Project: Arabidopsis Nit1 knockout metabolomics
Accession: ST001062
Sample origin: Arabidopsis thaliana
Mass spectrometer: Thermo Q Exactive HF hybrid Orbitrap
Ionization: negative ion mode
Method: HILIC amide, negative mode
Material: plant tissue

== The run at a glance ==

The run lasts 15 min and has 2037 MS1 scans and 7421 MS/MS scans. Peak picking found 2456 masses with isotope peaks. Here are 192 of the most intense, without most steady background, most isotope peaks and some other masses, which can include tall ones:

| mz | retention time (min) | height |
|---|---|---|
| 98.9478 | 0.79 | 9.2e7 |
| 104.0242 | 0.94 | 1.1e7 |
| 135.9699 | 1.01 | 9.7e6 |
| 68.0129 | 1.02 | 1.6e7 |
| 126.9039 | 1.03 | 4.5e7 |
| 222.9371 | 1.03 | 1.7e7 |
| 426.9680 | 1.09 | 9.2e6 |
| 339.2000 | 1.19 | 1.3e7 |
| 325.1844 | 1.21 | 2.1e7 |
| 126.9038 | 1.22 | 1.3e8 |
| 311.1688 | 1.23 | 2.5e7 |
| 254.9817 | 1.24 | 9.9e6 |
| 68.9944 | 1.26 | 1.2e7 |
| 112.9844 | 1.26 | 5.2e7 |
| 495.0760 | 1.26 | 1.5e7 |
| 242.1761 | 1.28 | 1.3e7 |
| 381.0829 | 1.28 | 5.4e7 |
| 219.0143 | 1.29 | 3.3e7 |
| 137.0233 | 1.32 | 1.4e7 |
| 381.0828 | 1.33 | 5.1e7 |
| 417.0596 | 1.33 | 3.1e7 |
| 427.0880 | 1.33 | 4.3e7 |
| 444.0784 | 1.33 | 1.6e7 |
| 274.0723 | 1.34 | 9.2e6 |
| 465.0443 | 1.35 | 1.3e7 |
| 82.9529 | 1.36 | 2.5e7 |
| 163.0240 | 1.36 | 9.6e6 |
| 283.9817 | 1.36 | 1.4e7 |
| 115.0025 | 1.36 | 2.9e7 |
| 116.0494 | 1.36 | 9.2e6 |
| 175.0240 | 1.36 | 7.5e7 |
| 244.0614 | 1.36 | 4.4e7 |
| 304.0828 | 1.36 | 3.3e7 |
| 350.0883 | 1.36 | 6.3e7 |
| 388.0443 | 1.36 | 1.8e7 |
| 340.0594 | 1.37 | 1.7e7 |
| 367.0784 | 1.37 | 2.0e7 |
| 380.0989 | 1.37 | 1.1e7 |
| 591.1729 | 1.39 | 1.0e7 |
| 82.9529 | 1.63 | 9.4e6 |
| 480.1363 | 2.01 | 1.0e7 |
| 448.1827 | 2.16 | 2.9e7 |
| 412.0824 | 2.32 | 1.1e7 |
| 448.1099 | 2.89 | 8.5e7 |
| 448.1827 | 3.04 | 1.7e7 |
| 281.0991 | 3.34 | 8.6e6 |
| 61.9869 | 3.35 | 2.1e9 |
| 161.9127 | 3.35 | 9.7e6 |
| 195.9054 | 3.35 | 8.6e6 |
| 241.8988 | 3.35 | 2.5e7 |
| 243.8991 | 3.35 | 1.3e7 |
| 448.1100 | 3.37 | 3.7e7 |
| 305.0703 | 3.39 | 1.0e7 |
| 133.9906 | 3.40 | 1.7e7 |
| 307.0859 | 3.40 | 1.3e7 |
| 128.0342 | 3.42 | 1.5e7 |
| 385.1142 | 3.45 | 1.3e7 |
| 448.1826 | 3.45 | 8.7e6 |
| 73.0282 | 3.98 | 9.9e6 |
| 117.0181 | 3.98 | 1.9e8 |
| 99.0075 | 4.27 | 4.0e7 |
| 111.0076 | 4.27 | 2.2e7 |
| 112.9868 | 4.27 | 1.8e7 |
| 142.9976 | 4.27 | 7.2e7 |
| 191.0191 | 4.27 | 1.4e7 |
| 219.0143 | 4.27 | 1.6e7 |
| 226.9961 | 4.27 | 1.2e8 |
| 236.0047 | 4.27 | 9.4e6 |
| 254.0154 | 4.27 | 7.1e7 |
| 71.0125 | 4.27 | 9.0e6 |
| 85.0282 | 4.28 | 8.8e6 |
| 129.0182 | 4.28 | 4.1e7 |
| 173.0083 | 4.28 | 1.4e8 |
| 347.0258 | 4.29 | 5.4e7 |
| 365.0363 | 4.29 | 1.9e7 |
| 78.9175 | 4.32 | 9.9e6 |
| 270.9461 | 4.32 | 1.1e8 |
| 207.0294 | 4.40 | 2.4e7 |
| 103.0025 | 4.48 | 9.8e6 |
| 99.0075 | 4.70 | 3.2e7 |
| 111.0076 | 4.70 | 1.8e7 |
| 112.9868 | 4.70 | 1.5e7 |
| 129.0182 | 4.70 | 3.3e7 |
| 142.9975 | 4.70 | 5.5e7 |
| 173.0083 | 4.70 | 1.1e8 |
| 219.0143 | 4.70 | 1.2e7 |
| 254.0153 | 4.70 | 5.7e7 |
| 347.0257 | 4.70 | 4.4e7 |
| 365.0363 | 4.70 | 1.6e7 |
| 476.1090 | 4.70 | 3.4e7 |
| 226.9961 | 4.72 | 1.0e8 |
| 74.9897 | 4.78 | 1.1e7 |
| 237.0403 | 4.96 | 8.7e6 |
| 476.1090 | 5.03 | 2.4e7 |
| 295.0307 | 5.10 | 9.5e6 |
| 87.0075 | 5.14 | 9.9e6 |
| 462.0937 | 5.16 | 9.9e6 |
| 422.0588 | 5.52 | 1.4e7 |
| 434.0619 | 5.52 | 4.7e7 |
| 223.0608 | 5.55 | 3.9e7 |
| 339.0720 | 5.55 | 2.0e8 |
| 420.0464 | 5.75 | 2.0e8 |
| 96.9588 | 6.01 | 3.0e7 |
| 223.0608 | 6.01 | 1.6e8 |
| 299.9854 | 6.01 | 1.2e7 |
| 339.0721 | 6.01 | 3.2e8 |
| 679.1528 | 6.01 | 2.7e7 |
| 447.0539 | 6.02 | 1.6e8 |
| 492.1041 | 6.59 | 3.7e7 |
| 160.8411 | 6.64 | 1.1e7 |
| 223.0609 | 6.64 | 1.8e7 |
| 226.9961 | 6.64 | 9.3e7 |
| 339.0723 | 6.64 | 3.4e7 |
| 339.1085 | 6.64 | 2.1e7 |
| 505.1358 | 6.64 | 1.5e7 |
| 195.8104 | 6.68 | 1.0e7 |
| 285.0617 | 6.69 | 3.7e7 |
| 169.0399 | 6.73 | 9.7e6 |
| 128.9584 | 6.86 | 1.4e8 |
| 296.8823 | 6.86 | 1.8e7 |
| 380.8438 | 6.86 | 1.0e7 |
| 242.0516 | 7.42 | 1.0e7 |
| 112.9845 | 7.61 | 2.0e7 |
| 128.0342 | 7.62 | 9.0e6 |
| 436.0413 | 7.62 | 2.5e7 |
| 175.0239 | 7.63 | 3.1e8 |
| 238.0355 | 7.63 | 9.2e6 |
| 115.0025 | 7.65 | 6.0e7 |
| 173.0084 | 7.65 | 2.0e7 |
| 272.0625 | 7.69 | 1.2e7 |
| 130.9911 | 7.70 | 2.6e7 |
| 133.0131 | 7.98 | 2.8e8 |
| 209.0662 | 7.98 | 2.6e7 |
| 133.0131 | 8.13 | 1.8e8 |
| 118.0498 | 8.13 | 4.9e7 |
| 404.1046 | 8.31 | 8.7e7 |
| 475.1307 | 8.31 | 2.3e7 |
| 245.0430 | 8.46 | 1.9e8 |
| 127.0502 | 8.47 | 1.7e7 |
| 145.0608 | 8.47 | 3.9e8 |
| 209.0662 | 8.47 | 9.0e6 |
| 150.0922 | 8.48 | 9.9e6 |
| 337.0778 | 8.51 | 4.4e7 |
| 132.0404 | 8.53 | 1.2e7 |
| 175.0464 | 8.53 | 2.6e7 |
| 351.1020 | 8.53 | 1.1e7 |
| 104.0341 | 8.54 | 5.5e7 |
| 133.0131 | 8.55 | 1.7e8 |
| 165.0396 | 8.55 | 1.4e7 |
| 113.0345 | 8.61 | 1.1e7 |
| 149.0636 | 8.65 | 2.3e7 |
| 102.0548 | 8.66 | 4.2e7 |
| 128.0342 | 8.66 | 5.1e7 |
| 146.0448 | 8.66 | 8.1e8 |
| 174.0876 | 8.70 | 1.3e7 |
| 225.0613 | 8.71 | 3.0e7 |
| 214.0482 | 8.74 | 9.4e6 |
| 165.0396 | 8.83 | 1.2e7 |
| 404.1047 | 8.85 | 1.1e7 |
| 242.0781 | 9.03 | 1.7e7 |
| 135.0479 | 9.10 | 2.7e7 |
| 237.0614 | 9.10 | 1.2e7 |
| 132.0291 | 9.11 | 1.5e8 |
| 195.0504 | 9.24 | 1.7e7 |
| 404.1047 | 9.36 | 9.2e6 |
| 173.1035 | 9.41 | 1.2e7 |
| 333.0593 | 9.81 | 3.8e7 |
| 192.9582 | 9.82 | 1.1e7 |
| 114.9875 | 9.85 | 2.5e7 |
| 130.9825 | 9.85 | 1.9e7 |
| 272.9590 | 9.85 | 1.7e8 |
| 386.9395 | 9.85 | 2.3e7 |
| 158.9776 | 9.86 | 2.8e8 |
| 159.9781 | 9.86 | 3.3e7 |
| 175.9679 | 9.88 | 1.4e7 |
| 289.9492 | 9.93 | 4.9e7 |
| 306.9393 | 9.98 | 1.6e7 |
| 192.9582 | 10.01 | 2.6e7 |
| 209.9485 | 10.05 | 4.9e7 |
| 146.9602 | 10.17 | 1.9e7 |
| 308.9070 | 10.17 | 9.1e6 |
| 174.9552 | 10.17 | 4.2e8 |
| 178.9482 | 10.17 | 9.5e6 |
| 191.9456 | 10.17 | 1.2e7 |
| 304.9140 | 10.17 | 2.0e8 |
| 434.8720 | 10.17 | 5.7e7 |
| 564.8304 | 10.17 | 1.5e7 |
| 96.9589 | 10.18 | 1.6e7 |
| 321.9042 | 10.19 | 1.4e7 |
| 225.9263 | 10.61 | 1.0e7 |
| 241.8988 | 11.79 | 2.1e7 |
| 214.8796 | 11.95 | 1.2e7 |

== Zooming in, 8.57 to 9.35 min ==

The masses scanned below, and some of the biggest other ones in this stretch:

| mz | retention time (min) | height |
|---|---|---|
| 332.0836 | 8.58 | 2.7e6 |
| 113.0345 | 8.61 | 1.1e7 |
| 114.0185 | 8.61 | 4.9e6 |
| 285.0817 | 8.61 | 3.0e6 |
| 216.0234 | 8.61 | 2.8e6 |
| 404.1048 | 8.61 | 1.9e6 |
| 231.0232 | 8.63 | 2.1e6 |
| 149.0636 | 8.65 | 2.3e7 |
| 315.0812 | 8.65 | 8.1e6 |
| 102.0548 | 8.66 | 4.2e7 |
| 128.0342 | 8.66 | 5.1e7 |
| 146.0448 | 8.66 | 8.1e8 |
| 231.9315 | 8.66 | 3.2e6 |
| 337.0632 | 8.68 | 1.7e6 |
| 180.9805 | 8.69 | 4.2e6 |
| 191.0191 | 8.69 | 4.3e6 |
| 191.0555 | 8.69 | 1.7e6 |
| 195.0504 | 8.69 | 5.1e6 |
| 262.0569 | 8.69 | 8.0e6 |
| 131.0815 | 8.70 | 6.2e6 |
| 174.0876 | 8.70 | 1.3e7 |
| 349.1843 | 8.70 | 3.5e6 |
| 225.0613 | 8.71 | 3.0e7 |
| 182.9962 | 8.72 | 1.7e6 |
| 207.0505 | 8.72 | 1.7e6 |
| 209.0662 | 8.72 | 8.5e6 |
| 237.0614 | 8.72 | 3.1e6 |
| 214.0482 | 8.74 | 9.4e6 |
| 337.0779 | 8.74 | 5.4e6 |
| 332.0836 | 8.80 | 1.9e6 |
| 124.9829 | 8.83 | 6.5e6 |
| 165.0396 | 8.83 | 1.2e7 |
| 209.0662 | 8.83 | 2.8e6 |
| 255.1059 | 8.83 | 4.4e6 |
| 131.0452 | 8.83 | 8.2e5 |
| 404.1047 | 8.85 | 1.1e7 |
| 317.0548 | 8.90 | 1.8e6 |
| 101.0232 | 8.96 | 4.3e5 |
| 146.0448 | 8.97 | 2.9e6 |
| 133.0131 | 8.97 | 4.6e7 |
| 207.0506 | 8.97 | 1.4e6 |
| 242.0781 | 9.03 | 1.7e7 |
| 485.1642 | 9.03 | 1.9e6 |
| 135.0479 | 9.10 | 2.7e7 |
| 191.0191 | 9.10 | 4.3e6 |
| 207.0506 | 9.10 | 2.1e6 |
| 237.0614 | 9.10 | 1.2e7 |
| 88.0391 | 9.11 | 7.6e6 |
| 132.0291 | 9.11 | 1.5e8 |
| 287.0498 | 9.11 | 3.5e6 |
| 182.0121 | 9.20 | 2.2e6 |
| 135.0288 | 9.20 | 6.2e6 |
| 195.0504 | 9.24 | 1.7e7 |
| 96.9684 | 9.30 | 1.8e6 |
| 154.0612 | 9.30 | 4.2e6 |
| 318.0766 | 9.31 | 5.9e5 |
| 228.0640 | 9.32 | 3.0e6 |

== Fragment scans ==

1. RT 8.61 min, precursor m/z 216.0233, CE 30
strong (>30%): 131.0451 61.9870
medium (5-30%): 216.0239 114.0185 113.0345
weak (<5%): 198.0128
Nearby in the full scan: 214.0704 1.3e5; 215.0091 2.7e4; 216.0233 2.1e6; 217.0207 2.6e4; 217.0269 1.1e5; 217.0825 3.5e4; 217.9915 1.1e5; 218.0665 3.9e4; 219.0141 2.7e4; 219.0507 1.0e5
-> Not annotated.

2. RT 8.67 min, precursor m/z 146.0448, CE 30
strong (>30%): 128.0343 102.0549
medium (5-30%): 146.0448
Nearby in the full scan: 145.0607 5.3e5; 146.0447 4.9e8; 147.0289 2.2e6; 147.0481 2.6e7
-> glutamic acid, NC(CCC(=O)O)C(=O)O; C5H9NO4, [M-H]-. No standard was run. Confidence 0.96. Class: Carboxylic acids and derivatives.
Ranked candidates for C5H9NO4 [M-H]-: glutamic acid, NC(CCC(=O)O)C(=O)O 0.96; none of these 0.04
Peak assignments: 146.0448 C5H8NO4- (precursor); 128.0343 C5H6NO3- loss of H2O; 102.0549 C4H8NO2- loss of CO2

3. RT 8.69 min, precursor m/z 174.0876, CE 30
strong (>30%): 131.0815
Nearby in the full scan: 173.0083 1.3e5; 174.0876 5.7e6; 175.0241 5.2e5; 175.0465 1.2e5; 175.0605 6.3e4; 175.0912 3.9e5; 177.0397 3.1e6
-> C6H12N3O3-; most likely C6H13N3O3 as [M-H]-. No structure assigned. Confidence 0.98. Class: Carboxylic acids and derivatives.
Ranked candidates for C6H13N3O3 [M-H]-: Citrulline, NC(=O)NCCCC(N)C(=O)O 0.14; 5-amino-2-(carbamoylamino)pentanoic acid, NCCCC(NC(N)=O)C(=O)O 0.03; none of these 0.83
Peak assignments: 131.0815 C5H11N2O2- loss of HNCO

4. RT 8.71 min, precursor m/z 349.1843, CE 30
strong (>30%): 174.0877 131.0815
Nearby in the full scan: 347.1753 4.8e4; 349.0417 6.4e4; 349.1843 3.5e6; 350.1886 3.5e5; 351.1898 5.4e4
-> Composition C12H25N6O6-; not identified further. Confidence 0.98. Class: Carboxylic acids and derivatives.
Peak assignments: 174.0877 C6H12N3O3-; 131.0815 C5H11N2O2-

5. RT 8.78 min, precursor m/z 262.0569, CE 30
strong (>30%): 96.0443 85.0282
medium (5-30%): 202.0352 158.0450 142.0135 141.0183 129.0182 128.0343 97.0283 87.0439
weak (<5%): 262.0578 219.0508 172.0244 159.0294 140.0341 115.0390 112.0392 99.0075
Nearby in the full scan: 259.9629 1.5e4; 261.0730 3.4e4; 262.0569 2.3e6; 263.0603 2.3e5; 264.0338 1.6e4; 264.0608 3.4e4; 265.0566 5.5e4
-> C9H12NO8-; most likely C9H13NO8 as [M-H]-. No structure assigned. Confidence 0.97.
Ranked candidates for C9H13NO8 [M-H]-: Ascorbalamic acid, O=C(O)C1CC(O)(C2(O)OCC(O)C2O)C(=O)N1 0.27; O=C1NC(=O)C(C2OC(CO)C(O)C(O)C2O)O1 0.05; none of these 0.68
Peak assignments: 202.0352 C7H8NO6- loss of C2H4O2; 158.0450 C6H8NO4-; 142.0135 C5H4NO4-; 141.0183 C6H5O4-; 140.0341 C6H6NO3-; 129.0182 C5H5O4-; 128.0343 C5H6NO3-; 115.0390 C5H7O3-; 112.0392 C5H6NO2-; 97.0283 C5H5O2-; 96.0443 C5H6NO-; 87.0439 C4H7O2-; 85.0282 C4H5O2-

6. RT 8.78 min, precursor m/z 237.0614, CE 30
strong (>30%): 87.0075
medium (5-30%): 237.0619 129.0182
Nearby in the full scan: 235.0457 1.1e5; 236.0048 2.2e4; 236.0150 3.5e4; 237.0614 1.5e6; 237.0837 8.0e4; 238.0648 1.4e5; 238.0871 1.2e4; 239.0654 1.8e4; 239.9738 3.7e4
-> Composition C8H13O8-; not identified further. Confidence 1.00.
Peak assignments: 237.0619 C8H13O8- (precursor); 129.0182 C5H5O4-; 87.0075 C3H3O3-

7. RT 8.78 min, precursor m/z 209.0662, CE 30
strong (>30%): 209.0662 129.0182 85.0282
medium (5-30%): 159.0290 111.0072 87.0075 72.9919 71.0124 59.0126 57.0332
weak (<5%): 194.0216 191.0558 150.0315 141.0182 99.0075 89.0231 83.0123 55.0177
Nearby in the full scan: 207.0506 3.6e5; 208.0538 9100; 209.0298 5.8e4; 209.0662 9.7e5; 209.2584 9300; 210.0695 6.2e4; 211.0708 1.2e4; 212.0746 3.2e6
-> Composition C7H13O7-; not identified further. Confidence 1.00.
Peak assignments: 209.0662 C7H13O7- (precursor); 159.0290 C6H7O5-; 141.0182 C6H5O4-; 129.0182 C5H5O4-; 111.0072 C5H3O3-; 99.0075 C4H3O3-; 87.0075 C3H3O3-; 85.0282 C4H5O2-; 72.9919 C2HO3-; 71.0124 C3H3O2-; 59.0126 C2H3O2-; 57.0332 C3H5O-

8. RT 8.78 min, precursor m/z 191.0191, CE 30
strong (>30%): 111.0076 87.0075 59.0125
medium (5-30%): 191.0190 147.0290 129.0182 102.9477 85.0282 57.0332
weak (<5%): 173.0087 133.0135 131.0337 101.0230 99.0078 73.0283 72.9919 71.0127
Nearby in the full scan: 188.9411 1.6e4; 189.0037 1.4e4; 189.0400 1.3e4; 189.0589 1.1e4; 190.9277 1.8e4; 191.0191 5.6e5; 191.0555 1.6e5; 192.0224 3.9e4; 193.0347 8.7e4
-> C6H7O7-; most likely C6H8O7 as [M-H]-. No structure assigned. Confidence 1.00.
Ranked candidates for C6H8O7 [M-H]-: Citric acid, O=C(O)CC(O)(CC(=O)O)C(=O)O 0.44; Isocitric acid, O=C(O)CC(C(=O)O)C(O)C(=O)O 0.08; 2,3,4,5-tetrahydroxy-6-oxohex-2-enoic acid, O=CC(O)C(O)C(O)=C(O)C(=O)O 0.07; none of these 0.41
Peak assignments: 191.0190 C6H7O7- (precursor); 147.0290 C5H7O5- loss of CO2; 133.0135 C4H5O5- loss of C2H2O2; 129.0182 C5H5O4- loss of CH2O3; 111.0076 C5H3O3- loss of CH4O4; 101.0230 C4H5O3- loss of C2H2O4; 87.0075 C3H3O3-; 85.0282 C4H5O2-; 71.0127 C3H3O2-; 59.0125 C2H3O2-; 57.0332 C3H5O-

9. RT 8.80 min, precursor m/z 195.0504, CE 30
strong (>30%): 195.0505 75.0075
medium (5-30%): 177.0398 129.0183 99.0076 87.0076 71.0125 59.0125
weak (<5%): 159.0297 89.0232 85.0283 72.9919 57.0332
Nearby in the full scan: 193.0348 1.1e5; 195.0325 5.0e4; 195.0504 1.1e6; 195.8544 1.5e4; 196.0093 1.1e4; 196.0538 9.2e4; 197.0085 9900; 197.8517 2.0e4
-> Tentative: Gluconic acid (C6H12O7, [M-H]-), O=C(O)C(O)C(O)C(O)C(O)CO, or a close isomer. Isomers are not excluded. Compound class: Organooxygen compounds.
Peak assignments: 195.0505 C6H11O7- (precursor); 177.0398 C6H9O6- loss of H2O; 129.0183 C5H5O4-; 99.0076 C4H3O3-; 89.0232 C3H5O3-; 87.0076 C3H3O3-; 85.0283 C4H5O2-; 75.0075 C2H3O3-; 72.9919 C2HO3-; 71.0125 C3H3O2-; 59.0125 C2H3O2-; 57.0332 C3H5O-

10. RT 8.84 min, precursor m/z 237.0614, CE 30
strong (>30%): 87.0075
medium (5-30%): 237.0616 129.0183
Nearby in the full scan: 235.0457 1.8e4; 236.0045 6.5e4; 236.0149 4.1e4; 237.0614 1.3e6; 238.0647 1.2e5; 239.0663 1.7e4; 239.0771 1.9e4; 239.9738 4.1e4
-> Composition C8H13O8-; not identified further. Confidence 1.00.
Peak assignments: 237.0616 C8H13O8- (precursor); 129.0183 C5H5O4-; 87.0075 C3H3O3-

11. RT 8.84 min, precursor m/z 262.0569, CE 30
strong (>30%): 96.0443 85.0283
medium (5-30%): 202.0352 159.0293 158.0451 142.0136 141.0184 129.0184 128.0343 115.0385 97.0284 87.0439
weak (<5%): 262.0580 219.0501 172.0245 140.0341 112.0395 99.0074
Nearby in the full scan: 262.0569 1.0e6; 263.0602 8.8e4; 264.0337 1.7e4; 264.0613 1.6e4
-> C9H12NO8-; most likely C9H13NO8 as [M-H]-. No structure assigned. Confidence 0.97.
Ranked candidates for C9H13NO8 [M-H]-: Ascorbalamic acid, O=C(O)C1CC(O)(C2(O)OCC(O)C2O)C(=O)N1 0.27; O=C1NC(=O)C(C2OC(CO)C(O)C(O)C2O)O1 0.05; none of these 0.68
Peak assignments: 202.0352 C7H8NO6- loss of C2H4O2; 159.0293 C6H7O5-; 158.0451 C6H8NO4-; 142.0136 C5H4NO4-; 141.0184 C6H5O4-; 129.0184 C5H5O4-; 128.0343 C5H6NO3-; 115.0385 C5H7O3-; 97.0284 C5H5O2-; 96.0443 C5H6NO-; 87.0439 C4H7O2-; 85.0283 C4H5O2-

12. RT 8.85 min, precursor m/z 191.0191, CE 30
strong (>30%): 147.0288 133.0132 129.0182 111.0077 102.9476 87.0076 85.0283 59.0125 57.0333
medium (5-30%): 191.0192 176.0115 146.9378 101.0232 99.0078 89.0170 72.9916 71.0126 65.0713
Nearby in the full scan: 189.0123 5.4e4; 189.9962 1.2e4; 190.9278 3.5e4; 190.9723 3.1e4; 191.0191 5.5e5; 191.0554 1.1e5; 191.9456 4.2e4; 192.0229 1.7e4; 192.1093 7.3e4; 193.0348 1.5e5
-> Composition C6H7O7-; not identified further. Confidence 0.99.
Peak assignments: 191.0192 C6H7O7- (precursor); 147.0288 C5H7O5- loss of CO2; 133.0132 C4H5O5- loss of C2H2O2; 129.0182 C5H5O4- loss of CH2O3; 111.0077 C5H3O3- loss of CH4O4; 101.0232 C4H5O3- loss of C2H2O4; 99.0078 C4H3O3- loss of C2H4O4; 87.0076 C3H3O3-; 85.0283 C4H5O2-; 72.9916 C2HO3-; 71.0126 C3H3O2-; 59.0125 C2H3O2-; 57.0333 C3H5O-

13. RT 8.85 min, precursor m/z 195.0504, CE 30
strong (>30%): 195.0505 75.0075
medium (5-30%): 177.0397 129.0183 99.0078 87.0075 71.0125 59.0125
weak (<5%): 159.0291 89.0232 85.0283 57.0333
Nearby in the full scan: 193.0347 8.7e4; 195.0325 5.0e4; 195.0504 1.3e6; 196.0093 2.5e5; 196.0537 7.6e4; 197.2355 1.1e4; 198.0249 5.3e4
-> Level 3: C6H12O7 | [M-H]- | Gluconic acid or isomer | O=C(O)C(O)C(O)C(O)C(O)CO. (Organic oxygen compounds > Organooxygen compounds).
Peak assignments: 195.0505 C6H11O7- (precursor); 177.0397 C6H9O6- loss of H2O; 159.0291 C6H7O5- loss of 2 H2O; 129.0183 C5H5O4-; 99.0078 C4H3O3-; 89.0232 C3H5O3-; 87.0075 C3H3O3-; 85.0283 C4H5O2-; 75.0075 C2H3O3-; 71.0125 C3H3O2-; 59.0125 C2H3O2-; 57.0333 C3H5O-

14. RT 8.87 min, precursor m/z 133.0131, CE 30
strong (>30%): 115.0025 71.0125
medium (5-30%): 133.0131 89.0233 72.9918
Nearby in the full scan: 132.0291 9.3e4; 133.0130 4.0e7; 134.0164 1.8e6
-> Composition C4H5O5-; not identified further. Confidence 0.92.
Peak assignments: 133.0131 C4H5O5- (precursor); 115.0025 C4H3O4- loss of H2O; 89.0233 C3H5O3- loss of CO2; 72.9918 C2HO3- loss of C2H4O2; 71.0125 C3H3O2- loss of CH2O3

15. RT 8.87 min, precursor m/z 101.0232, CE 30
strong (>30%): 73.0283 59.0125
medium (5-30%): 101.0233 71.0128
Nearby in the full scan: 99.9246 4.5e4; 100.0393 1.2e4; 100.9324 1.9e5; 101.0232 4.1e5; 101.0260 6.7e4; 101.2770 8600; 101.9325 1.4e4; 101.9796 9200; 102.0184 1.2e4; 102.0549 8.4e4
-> Composition C4H5O3-; not identified further. Confidence 0.91.
Peak assignments: 101.0233 C4H5O3- (precursor); 73.0283 C3H5O2- loss of CO; 71.0128 C3H3O2- loss of CH2O; 59.0125 C2H3O2- loss of C2H2O

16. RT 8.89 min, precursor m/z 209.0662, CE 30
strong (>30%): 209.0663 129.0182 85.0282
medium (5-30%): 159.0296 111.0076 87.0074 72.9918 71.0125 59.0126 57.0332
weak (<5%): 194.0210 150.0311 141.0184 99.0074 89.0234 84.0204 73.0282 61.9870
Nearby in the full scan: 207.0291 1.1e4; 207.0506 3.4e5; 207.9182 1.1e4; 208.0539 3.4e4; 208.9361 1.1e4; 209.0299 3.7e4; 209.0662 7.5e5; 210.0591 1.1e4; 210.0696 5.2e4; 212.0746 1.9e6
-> Composition C7H13O7-; not identified further. Confidence 1.00.
Peak assignments: 209.0663 C7H13O7- (precursor); 129.0182 C5H5O4-; 111.0076 C5H3O3-; 99.0074 C4H3O3-; 87.0074 C3H3O3-; 85.0282 C4H5O2-; 72.9918 C2HO3-; 71.0125 C3H3O2-; 59.0126 C2H3O2-; 57.0332 C3H5O-

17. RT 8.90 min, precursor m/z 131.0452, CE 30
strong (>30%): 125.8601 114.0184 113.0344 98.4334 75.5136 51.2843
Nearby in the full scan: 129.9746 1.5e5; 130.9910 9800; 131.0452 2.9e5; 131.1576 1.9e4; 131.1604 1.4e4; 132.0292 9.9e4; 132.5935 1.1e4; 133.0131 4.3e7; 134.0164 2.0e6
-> Composition C4H7N2O3-; not identified further. A better scan would help confirm this. Much of the strong signal is not assigned to this ion.

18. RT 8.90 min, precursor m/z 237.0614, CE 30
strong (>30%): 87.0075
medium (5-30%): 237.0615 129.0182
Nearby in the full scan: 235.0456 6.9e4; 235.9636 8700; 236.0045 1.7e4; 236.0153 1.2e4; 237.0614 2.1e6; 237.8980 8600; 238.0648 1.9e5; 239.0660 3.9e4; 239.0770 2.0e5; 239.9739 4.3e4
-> Composition C8H13O8-; not identified further. May be an in-source fragment. Confidence 1.00.
Peak assignments: 237.0615 C8H13O8- (precursor); 129.0182 C5H5O4-; 87.0075 C3H3O3-

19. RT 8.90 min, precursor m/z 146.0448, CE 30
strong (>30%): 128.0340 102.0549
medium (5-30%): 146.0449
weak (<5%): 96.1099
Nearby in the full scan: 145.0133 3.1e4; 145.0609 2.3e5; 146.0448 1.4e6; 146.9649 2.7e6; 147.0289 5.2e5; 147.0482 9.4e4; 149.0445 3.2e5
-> C5H8NO4-; most likely C5H9NO4 as [M-H]-. No structure assigned. Confidence 0.98.
Ranked candidates for C5H9NO4 [M-H]-: glutamic acid, NC(CCC(=O)O)C(=O)O 0.22; threo-beta-Methylaspartic acid, CC(C(=O)O)C(N)C(=O)O 0.05; 3-Aminopentanedioic acid, NC(CC(=O)O)CC(=O)O 0.04; none of these 0.69
Peak assignments: 146.0449 C5H8NO4- (precursor); 128.0340 C5H6NO3- loss of H2O; 102.0549 C4H8NO2- loss of CO2

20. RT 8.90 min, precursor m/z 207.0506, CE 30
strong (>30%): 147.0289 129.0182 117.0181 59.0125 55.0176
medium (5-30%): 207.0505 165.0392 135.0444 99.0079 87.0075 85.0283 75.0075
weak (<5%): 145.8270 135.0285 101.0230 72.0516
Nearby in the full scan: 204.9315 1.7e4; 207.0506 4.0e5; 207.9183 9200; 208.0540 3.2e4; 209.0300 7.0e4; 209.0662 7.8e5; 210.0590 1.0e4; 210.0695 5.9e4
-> Composition C7H11O7-; not identified further. Confidence 0.99.
Peak assignments: 207.0505 C7H11O7- (precursor); 165.0392 C5H9O6- loss of C2H2O; 147.0289 C5H7O5- loss of C2H4O2; 135.0285 C4H7O5- loss of C3H4O2; 129.0182 C5H5O4- loss of C2H6O3; 117.0181 C4H5O4- loss of C3H6O3; 101.0230 C4H5O3-; 99.0079 C4H3O3-; 87.0075 C3H3O3-; 85.0283 C4H5O2-; 75.0075 C2H3O3-; 59.0125 C2H3O2-; 55.0176 C3H3O-

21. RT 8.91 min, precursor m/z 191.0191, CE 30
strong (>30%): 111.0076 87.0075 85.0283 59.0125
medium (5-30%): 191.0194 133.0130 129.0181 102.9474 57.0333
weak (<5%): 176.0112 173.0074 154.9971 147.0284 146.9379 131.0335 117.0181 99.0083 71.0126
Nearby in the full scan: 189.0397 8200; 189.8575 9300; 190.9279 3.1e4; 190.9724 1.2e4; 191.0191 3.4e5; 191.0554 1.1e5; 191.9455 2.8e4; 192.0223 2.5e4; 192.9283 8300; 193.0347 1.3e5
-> C6H7O7-; most likely C6H8O7 as [M-H]-. No structure assigned. Confidence 0.98.
Ranked candidates for C6H8O7 [M-H]-: Citric acid, O=C(O)CC(O)(CC(=O)O)C(=O)O 0.44; Isocitric acid, O=C(O)CC(C(=O)O)C(O)C(=O)O 0.08; 2,3,4,5-tetrahydroxy-6-oxohex-2-enoic acid, O=CC(O)C(O)C(O)=C(O)C(=O)O 0.07; none of these 0.41
Peak assignments: 191.0194 C6H7O7- (precursor); 133.0130 C4H5O5- loss of C2H2O2; 129.0181 C5H5O4- loss of CH2O3; 111.0076 C5H3O3- loss of CH4O4; 87.0075 C3H3O3-; 85.0283 C4H5O2-; 59.0125 C2H3O2-; 57.0333 C3H5O-

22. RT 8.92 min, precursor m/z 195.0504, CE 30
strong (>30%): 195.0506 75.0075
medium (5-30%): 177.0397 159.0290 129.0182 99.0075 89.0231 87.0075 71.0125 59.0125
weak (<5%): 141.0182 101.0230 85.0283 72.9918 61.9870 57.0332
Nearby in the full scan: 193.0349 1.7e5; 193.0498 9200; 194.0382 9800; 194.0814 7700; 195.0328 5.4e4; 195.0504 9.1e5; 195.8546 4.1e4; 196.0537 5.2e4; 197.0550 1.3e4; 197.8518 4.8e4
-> Tentative: Gluconic acid (C6H12O7, [M-H]-), O=C(O)C(O)C(O)C(O)C(O)CO, or a close isomer. Compound class: Organooxygen compounds.
Peak assignments: 195.0506 C6H11O7- (precursor); 177.0397 C6H9O6- loss of H2O; 159.0290 C6H7O5- loss of 2 H2O; 129.0182 C5H5O4-; 99.0075 C4H3O3-; 89.0231 C3H5O3-; 87.0075 C3H3O3-; 85.0283 C4H5O2-; 75.0075 C2H3O3-; 72.9918 C2HO3-; 71.0125 C3H3O2-; 59.0125 C2H3O2-; 57.0332 C3H5O-

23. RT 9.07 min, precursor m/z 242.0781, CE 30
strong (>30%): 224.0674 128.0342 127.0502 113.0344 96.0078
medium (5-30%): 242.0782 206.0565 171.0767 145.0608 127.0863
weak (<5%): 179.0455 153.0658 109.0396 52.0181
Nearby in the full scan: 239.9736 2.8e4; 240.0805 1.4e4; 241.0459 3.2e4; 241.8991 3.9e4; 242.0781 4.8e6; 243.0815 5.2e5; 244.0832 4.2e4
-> Composition C9H12N3O5-; not identified further. Confidence 1.00. Class: Carboxylic acids and derivatives.
Peak assignments: 242.0782 C9H12N3O5- (precursor); 206.0565 C9H8N3O3- loss of 2 H2O; 171.0767 C7H11N2O3- loss of C2HNO2; 145.0608 C5H9N2O3- loss of C4H3NO2; 128.0342 C5H6NO3-; 127.0863 C6H11N2O-; 127.0502 C5H7N2O2-; 113.0344 C4H5N2O2-; 96.0078 C4H2NO2-

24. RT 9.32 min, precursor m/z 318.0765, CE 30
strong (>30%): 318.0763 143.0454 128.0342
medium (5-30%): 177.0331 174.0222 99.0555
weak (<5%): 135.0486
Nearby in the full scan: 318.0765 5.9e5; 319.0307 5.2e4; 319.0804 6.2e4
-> Composition C11H16N3O6S-; not identified further. Confidence 0.98. Class: Carboxylic acids and derivatives.
Peak assignments: 318.0763 C11H16N3O6S- (precursor); 177.0331 C5H9N2O3S-; 174.0222 C6H8NO3S-; 143.0454 C5H7N2O3-; 128.0342 C5H6NO3-; 99.0555 C4H7N2O-

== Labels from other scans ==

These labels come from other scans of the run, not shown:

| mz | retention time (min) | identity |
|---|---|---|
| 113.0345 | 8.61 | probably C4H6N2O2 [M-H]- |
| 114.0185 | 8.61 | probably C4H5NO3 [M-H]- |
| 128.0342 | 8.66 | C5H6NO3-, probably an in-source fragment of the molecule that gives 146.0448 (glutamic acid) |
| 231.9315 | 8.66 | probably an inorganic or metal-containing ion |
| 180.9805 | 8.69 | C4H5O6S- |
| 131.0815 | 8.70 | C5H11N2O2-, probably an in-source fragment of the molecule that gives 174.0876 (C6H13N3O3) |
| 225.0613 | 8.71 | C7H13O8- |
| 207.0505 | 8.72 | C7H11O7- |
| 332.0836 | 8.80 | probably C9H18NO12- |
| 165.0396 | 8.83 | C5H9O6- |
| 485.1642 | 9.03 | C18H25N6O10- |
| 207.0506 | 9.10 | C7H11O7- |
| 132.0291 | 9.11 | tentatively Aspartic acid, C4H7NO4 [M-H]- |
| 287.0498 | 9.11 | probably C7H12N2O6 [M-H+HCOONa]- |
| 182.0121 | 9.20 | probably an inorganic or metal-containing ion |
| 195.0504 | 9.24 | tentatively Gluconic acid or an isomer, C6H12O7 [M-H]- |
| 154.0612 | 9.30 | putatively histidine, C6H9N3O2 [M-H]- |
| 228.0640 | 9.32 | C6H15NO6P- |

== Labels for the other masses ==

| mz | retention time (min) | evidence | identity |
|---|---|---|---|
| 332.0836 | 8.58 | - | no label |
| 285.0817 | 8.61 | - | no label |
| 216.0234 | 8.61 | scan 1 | no label |
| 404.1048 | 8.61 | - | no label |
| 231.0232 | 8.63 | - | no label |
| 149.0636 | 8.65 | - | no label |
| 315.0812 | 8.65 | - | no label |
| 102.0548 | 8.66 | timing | probably an in-source fragment of the molecule that gives 146.0448 (glutamic acid) |
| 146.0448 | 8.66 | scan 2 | glutamic acid, C5H9NO4 [M-H]- |
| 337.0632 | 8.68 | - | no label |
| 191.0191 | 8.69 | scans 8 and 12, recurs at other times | probably C6H8O7 [M-H]- (perhaps background, or a peak's tail) |
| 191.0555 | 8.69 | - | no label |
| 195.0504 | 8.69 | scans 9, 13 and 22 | tentatively Gluconic acid or an isomer, C6H12O7 [M-H]- |
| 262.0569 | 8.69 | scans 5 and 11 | probably C9H13NO8 [M-H]- |
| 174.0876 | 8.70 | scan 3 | probably C6H13N3O3 [M-H]- |
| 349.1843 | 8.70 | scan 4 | C12H25N6O6- |
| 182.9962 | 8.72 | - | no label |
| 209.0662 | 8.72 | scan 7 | C7H13O7- |
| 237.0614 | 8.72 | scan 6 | C8H13O8- |
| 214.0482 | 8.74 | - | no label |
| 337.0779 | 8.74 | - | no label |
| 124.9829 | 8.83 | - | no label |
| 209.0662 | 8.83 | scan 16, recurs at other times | C7H13O7- (perhaps background, or a peak's tail) |
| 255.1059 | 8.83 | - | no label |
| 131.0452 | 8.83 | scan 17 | probably C4H7N2O3- (the spectrum may be mixed) |
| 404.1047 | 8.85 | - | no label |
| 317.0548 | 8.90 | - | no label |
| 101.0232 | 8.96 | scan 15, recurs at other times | C4H5O3- (perhaps background, or a peak's tail) |
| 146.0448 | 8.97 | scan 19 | probably C5H9NO4 [M-H]- |
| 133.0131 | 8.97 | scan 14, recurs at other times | C4H5O5- (perhaps background, or a peak's tail) |
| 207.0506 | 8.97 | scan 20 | C7H11O7- |
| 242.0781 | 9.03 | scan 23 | C9H12N3O5- |
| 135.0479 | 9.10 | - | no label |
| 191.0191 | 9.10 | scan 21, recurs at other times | probably C6H8O7 [M-H]- (perhaps background, or a peak's tail) |
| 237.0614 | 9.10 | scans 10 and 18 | C8H13O8- |
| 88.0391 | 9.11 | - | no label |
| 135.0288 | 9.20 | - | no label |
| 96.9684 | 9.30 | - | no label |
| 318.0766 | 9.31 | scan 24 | C11H16N3O6S- |

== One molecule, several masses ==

- At 8.66 min, 3 masses probably come from one molecule, glutamic acid (C5H9NO4): 146.0448 [M-H]-, 102.0548 fragment and 128.0342 fragment.
- At 8.70 min, 2 masses probably come from one molecule, C6H13N3O3: 174.0876 [M-H]- and 131.0815 fragment.